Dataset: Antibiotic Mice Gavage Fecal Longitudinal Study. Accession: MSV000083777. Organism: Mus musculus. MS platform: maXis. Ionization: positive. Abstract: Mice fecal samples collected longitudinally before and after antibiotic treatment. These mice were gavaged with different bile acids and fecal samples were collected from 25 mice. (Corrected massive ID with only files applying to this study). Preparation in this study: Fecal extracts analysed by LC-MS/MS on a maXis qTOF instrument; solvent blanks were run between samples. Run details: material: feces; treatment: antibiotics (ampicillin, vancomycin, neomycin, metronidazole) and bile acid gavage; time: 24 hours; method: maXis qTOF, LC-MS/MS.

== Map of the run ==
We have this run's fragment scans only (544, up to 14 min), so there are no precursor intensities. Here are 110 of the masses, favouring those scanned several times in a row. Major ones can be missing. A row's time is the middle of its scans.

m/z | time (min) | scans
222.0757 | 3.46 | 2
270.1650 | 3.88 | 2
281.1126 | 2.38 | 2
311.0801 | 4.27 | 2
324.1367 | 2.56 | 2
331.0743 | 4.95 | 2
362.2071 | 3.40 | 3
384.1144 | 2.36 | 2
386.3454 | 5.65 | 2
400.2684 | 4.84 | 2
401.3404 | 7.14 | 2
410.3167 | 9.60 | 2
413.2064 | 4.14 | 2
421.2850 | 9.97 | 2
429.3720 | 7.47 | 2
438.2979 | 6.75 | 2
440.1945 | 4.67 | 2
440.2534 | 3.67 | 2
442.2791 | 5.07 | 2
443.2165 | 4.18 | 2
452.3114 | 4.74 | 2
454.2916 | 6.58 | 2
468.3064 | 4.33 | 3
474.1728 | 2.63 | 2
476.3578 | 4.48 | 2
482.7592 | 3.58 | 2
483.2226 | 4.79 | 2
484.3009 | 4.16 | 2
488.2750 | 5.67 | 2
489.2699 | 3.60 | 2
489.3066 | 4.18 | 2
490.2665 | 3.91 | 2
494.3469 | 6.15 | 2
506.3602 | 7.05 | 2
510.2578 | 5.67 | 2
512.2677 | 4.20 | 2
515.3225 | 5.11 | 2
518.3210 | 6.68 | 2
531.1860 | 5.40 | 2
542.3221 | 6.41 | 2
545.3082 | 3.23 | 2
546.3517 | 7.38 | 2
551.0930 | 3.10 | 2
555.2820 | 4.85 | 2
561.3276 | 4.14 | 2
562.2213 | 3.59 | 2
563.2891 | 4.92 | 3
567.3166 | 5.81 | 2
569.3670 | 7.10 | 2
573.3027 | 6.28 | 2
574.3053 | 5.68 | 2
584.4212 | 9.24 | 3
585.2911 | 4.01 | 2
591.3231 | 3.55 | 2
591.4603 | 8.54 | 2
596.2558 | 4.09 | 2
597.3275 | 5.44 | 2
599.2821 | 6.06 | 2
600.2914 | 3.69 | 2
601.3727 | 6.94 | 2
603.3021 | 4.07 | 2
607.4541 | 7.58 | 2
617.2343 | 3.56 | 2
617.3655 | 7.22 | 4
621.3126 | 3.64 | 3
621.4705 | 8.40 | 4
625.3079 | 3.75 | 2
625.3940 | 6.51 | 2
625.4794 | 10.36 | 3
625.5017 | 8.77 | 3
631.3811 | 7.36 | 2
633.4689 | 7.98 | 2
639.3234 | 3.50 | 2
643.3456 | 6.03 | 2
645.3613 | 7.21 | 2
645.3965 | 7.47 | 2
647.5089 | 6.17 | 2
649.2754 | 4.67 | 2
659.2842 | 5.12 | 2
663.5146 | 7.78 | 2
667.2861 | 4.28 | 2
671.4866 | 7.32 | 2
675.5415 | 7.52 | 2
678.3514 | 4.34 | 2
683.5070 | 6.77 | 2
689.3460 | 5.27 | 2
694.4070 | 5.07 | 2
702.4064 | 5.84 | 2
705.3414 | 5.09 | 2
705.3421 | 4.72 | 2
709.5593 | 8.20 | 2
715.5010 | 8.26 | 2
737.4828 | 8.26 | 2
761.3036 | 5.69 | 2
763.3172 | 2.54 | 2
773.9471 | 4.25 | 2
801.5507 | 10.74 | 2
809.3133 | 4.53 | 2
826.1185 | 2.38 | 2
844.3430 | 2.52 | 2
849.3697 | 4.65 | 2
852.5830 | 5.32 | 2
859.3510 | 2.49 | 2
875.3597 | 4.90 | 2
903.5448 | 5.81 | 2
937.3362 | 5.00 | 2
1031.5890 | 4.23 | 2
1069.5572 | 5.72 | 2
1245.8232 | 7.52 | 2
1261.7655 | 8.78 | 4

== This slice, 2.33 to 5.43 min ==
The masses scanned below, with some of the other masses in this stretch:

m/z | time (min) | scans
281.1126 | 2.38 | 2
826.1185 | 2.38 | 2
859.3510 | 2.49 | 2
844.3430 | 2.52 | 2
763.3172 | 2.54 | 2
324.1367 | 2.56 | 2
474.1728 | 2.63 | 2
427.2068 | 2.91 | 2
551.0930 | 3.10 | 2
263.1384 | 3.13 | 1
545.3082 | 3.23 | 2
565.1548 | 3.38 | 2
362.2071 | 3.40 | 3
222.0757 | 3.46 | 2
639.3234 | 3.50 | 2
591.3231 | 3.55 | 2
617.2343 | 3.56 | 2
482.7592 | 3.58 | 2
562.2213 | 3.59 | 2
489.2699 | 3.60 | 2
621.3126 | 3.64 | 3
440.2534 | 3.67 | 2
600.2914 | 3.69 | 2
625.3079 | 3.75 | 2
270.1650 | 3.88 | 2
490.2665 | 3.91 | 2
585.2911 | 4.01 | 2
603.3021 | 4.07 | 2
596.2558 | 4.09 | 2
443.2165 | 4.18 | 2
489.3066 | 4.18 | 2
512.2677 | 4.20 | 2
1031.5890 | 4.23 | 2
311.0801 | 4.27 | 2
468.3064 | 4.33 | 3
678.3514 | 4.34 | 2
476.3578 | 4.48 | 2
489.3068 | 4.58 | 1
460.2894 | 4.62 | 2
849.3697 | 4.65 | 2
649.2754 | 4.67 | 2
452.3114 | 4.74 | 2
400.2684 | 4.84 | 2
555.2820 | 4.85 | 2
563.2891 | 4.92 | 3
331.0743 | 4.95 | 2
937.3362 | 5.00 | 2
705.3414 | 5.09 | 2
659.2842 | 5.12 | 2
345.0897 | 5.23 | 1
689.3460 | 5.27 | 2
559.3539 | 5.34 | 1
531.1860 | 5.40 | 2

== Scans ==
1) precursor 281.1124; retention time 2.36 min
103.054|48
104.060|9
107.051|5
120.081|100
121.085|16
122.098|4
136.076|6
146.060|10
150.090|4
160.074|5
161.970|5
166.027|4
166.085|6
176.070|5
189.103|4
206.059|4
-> Assigned product ions: 146.060 C9H8NO+, 136.076 C8H10NO+, 120.081 C8H10N+, 103.054 C8H7+. [M+H]+ of C13H16N2O5; best candidate, uncertain: beta-aspartyl-phenylalanine, NC(CC(=O)NC(Cc1ccccc1)C(=O)O)C(=O)O. (p = 0.51).
Possible structures for C13H16N2O5 [M+H]+ (probability): beta-aspartyl-phenylalanine, NC(CC(=O)NC(Cc1ccccc1)C(=O)O)C(=O)O, p=51%; Asp-Phe, NC(CC(=O)O)C(=O)NC(Cc1ccccc1)C(=O)O, p=6%; other, p=43%

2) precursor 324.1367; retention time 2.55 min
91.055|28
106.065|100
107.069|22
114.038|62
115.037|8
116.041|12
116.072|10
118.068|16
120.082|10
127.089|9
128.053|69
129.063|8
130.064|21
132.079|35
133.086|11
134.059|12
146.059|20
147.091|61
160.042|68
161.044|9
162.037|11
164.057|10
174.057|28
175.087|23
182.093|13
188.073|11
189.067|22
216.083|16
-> Low-mass fragments fit 147.091 C9H11N2+, 133.086 C6H13O3+, 106.065 C7H8N+. Formula: undetermined. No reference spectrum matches.

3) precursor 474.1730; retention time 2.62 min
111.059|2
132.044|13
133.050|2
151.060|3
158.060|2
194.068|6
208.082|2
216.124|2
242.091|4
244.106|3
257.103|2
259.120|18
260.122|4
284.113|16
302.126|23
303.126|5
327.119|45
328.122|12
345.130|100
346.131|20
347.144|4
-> Mass differences fit C5H7NO3 to 345.130. Fragments: 345.130 C15H17N6O4+, 302.126 C14H16N5O3+, 284.113 C13H18NO6+, 259.120 C13H15N4O2+, 194.068 C7H8N5O2+, 132.044 C8H6NO+. Likely Folinic acid, Nc1nc(=O)c2c([nH]1)NCC(CNc1ccc(C(=O)NC(CCC(=O)O)C(=O)O)cc1)N2C=O (C20H23N7O7, [M+H]+). (p = 0.75).
Possible structures for C20H23N7O7 [M+H]+ (probability): Folinic acid, Nc1nc(=O)c2c([nH]1)NCC(CNc1ccc(C(=O)NC(CCC(=O)O)C(=O)O)cc1)N2C=O, p=75%; CN1C(=O)c2nc(N)nc(=O)n2CC1CNc1ccc(C(=O)NC(CCC(=O)O)C(=O)O)cc1, p=5%; 10-Formyltetrahydrofolate, Nc1nc2c(c(=O)[nH]1)NC(CN(C=O)c1ccc(C(=O)NC(CCC(=O)O)C(=O)O)cc1)CN2, p=3%; other, p=17%

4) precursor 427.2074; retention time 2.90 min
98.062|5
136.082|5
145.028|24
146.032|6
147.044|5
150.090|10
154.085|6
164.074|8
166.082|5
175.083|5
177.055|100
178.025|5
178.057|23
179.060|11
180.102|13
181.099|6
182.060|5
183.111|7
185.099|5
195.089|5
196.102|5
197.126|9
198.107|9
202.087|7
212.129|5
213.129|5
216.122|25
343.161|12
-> Ion C20H31N2O8+, likely [M+H]+ of C20H30N2O8; structure open. A better scan would help confirm this. (p = 0.86).
Possible structures for C20H30N2O8 [M+H]+ (probability): COc1cc(C=CC(=O)NCCCCNCC(=O)C(O)C(O)C(O)CO)ccc1O (in silico), p=17%; other, p=83%

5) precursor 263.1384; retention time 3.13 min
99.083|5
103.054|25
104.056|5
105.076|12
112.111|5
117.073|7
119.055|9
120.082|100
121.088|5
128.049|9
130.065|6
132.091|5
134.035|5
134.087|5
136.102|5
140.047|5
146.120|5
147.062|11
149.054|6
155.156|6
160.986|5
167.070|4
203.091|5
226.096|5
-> The ion is C14H19N2O3+. A better scan would help confirm this.

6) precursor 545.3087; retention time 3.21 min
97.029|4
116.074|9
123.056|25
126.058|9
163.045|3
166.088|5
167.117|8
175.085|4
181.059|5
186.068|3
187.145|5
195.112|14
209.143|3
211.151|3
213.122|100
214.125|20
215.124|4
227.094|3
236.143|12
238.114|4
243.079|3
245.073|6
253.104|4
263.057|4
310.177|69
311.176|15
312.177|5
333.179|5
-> Assigned product ions: 311.176 C19H23N2O2+, 310.177 C15H24N3O4+, 236.143 C17H18N+, 187.145 C9H19N2O2+, 167.117 C9H15N2O+, 123.056 C6H7N2O+. Ion C27H41N6O6+, likely [M+H]+ of C27H40N6O6; structure open. (p = 0.75)

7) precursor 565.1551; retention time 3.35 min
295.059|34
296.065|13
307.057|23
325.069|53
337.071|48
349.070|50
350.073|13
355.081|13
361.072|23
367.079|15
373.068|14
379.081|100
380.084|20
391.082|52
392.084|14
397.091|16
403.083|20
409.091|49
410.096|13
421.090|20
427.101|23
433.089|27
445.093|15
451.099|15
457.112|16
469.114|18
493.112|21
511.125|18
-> Mass differences fit 3 H2O to 511.125. Fragments: 337.071 C19H13O6+, 295.059 C17H11O5+. The ion is C26H29O14+.

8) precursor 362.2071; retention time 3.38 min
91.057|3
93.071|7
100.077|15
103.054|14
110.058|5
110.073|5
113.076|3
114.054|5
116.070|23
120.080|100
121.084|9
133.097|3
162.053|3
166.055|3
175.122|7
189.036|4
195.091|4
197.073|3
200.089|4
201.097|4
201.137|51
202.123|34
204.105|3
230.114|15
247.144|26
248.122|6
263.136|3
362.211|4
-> Fragments: 247.144 C14H19N2O2+, 202.123 C13H16NO+, 120.080 C8H10N+. [M+H]+ of C19H27N3O4; a weak lead is Val-Phe-Pro, CC(C)C(N)C(=O)NC(Cc1ccccc1)C(=O)N1CCCC1C(=O)O or something close to it. (p = 0.52). Class: Carboxylic acids and derivatives.
Possible structures for C19H27N3O4 [M+H]+ (probability): Val-Phe-Pro, CC(C)C(N)C(=O)NC(Cc1ccccc1)C(=O)N1CCCC1C(=O)O, p=7%; Phe-Val-Pro, CC(C)C(NC(=O)C(N)Cc1ccccc1)C(=O)N1CCCC1C(=O)O, p=5%; other, p=88%

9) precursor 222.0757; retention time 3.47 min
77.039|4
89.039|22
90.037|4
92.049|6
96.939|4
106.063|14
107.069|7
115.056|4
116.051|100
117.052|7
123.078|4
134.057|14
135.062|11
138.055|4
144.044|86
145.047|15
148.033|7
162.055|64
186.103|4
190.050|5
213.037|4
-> Mass differences fit C2H4O2 to 162.055. Assigned product ions: 162.055 C9H8NO2+, 144.044 C9H6NO+. Ion C11H12NO4+, likely [M+H]+ of C11H11NO4; structure open. (p = 0.96). Class: Indoles and derivatives.
Possible structures for C11H11NO4 [M+H]+ (probability): 3,5-dihydroxy-3-(2-oxopropyl)-1H-indol-2-one, CC(=O)CC1(O)C(=O)Nc2ccc(O)cc21, p=22%; Methyl 5-hydroxyoxindole-3-acetate, COC(=O)CC1C(=O)Nc2ccc(O)cc21, p=16%; (7-hydroxy-2-oxo-3,4-dihydro-1H-quinolin-3-yl) acetate, CC(=O)OC1Cc2ccc(O)cc2NC1=O, p=3%; other, p=59%

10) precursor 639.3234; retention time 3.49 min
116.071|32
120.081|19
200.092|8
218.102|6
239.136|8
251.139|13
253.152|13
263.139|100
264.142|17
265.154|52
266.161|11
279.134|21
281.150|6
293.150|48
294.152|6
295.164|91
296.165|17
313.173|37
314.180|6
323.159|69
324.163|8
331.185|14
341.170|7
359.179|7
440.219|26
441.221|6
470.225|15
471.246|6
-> Best ion formula, uncertain: C30H47N4O11+. (p = 0.64).
Possible structures for C30H46N4O11 [M+H]+ (probability): CC(C)CC(NC(=O)C(NCC(=O)C(O)C(O)C(O)CO)C(C)O)C(=O)NC(Cc1ccccc1)C(=O)N1CCCC1C(=O)O (in silico), p=14%; other, p=86%

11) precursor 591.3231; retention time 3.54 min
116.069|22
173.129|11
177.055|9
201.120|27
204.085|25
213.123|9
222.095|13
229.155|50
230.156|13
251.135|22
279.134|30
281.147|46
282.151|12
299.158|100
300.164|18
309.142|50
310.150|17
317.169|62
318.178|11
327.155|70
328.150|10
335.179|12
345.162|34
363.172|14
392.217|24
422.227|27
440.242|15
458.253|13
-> Assigned ions: 327.155 C15H23N2O6+, 309.142 C10H21N4O7+, 229.155 C11H21N2O3+. Ion C26H47N4O11+, likely [M+H]+ of C26H46N4O11; structure open. (p = 0.74)

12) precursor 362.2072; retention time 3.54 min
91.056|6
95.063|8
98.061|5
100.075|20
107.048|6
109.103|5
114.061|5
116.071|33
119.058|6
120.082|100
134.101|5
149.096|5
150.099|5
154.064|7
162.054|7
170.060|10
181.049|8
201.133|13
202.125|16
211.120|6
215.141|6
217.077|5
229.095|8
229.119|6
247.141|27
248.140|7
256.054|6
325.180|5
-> Peaks explained: 181.049 C9H9O4+, 170.060 C11H8NO+, 116.071 C5H10NO2+, 100.075 C5H10NO+. Best ion formula, uncertain: C19H28N3O4+. Some main peaks are unassigned, so the spectrum may be mixed.

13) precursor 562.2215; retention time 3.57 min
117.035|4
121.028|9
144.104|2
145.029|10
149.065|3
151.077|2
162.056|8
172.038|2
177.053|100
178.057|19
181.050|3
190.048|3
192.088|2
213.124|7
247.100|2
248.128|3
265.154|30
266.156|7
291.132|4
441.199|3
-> Fragment formulas: 265.154 C14H21N2O3+, 162.056 C9H8NO2+, 145.029 C9H5O2+, 121.028 C7H5O2+. Best ion formula, uncertain: C27H36N3O8S+. (p = 0.84) Class: Cinnamic acids and derivatives.

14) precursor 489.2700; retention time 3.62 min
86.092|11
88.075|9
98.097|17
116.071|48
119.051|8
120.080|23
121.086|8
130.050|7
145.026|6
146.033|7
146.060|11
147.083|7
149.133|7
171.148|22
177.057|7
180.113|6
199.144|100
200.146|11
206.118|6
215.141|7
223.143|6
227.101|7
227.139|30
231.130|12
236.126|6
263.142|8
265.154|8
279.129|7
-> Fragment formulas: 199.144 C10H19N2O2+, 116.071 C5H10NO2+. Best ion formula, uncertain: C25H37N4O6+. (p = 0.52).
Possible structures for C25H36N4O6 [M+H]+ (probability): CCC(C)C(NC(C)=O)C(=O)NC(C)C(=O)NC(Cc1ccccc1)C(=O)N1CCCC1C(=O)O (in silico), p=10%; other, p=90%

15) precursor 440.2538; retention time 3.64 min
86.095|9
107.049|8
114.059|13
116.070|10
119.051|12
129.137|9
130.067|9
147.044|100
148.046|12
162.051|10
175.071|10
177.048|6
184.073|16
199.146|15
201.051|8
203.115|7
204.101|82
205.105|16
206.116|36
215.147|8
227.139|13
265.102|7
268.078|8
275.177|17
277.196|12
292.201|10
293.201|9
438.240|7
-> Fragment formulas: 277.196 C21H25+, 227.139 C11H19N2O3+, 204.101 C12H14NO2+, 147.044 C9H7O2+. Best ion formula, uncertain: C25H34N3O4+. (p = 0.61)

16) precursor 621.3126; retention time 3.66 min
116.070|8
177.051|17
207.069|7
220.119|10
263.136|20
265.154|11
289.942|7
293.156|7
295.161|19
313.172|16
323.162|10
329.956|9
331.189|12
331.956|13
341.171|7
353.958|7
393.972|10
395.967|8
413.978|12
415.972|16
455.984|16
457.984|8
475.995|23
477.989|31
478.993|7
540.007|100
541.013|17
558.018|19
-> Best ion formula, uncertain: C30H45N4O10+. Another ion of the same compound would help confirm this. Some main peaks are unassigned, so the spectrum may be mixed.

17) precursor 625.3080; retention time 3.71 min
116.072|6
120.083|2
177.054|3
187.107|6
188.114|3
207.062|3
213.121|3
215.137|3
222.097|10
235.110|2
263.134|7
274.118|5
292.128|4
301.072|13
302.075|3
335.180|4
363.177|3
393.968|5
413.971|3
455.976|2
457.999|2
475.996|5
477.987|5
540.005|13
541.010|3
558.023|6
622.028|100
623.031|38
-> Assigned ions: 274.118 C14H16N3O3+, 263.134 C9H19N4O5+, 222.097 C8H16NO6+, 187.107 C8H15N2O3+. Ion C29H45N4O11+, likely [M+H]+ of C29H44N4O11; structure open. Some main peaks are unassigned, so the spectrum may be mixed.

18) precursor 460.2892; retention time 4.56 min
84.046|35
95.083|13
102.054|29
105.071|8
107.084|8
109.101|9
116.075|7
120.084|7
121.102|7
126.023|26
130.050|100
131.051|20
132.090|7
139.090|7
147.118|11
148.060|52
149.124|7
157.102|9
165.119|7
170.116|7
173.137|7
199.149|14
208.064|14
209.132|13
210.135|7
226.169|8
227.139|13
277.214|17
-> Assigned ions: 148.060 C5H10NO4+, 130.050 C5H8NO3+. The ion is C23H42NO8+. (p = 0.90)

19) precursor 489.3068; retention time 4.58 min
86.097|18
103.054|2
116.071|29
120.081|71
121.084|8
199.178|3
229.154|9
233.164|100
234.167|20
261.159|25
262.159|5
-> Peaks explained: 120.081 C8H10N+, 116.071 C5H10NO2+, 86.097 C5H12N+. The ion is C26H41N4O5+.

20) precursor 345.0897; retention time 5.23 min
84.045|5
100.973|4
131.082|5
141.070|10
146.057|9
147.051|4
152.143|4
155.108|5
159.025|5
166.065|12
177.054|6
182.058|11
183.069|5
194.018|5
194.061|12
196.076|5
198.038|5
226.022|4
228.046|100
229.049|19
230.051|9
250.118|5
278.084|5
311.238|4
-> Ranked ion formulas (unconfirmed): C17H17N2O4S+, score 0.80. Top candidate: [M+H]+ of C17H16N2O4S. Assuming C17H17N2O4S+: assigned ions: 194.061 C13H8NO+, 166.065 C12H8N+, 141.070 C11H9+, 84.045 C4H6NO+. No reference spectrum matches.

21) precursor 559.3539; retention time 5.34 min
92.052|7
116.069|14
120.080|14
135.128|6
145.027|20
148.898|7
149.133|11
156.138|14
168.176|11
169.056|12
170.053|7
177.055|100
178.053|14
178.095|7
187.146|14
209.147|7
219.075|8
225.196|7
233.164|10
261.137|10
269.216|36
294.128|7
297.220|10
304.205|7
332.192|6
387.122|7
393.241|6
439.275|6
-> Low-mass fragments fit 156.138 C9H18NO+, 149.133 C11H17+, 120.080 C8H10N+. Formula: undetermined. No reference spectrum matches.

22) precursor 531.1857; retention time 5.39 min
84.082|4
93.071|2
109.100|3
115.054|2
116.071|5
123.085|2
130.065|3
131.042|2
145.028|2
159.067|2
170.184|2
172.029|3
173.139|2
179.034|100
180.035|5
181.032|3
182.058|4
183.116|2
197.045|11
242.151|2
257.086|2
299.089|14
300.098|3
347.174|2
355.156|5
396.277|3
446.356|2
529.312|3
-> Fragments: 355.156 C21H23O5+, 197.045 C9H9O5+, 179.034 C9H7O4+. The ion is C27H31O11+. (p = 0.94)

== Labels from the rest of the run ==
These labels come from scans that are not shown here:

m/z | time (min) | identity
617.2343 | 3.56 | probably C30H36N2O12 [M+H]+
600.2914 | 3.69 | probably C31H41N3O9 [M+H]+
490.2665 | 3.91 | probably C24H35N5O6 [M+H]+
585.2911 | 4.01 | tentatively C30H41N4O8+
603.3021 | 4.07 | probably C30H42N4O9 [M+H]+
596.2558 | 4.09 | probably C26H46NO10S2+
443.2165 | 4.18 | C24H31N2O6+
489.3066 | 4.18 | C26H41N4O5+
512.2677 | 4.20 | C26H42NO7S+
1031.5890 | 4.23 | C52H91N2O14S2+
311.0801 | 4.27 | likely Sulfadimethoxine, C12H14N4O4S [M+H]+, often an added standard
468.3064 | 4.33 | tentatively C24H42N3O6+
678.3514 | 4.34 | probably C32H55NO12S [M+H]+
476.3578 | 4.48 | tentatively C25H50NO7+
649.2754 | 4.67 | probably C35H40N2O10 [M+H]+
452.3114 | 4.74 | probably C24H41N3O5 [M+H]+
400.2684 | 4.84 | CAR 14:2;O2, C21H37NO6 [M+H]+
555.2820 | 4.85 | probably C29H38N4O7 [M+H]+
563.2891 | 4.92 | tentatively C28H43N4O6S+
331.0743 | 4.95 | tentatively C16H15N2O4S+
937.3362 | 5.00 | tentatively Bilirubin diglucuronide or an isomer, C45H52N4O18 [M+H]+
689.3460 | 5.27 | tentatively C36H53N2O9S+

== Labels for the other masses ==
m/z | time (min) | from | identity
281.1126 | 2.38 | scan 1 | tentatively beta-aspartyl-phenylalanine, C13H16N2O5 [M+H]+
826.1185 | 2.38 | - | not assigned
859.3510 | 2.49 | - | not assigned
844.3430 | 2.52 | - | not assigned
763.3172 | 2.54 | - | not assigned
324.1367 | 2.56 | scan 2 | not assigned
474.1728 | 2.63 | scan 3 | likely Folinic acid, C20H23N7O7 [M+H]+
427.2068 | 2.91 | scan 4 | probably C20H30N2O8 [M+H]+
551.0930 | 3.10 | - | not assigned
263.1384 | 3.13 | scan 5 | probably C14H19N2O3+
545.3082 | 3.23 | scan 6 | probably C27H40N6O6 [M+H]+
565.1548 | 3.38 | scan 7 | probably C26H29O14+
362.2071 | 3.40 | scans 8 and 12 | tentatively Val-Phe-Pro or an isomer, C19H27N3O4 [M+H]+
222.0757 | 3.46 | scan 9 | probably C11H11NO4 [M+H]+
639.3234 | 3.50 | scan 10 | tentatively C30H47N4O11+
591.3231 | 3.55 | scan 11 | probably C26H46N4O11 [M+H]+
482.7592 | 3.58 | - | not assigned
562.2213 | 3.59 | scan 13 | tentatively C27H36N3O8S+
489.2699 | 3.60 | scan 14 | tentatively C25H37N4O6+
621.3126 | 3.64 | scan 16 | tentatively C30H45N4O10+ (the spectrum may be mixed)
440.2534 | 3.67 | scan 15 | tentatively C25H34N3O4+
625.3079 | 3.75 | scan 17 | probably C29H44N4O11 [M+H]+ (the spectrum may be mixed)
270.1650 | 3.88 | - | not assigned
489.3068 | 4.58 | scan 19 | probably C26H41N4O5+
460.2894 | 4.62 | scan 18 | C23H42NO8+
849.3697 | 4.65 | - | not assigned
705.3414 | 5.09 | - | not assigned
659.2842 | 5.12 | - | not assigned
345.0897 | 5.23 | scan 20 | not assigned
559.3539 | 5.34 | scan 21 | not assigned
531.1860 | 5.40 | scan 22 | C27H31O11+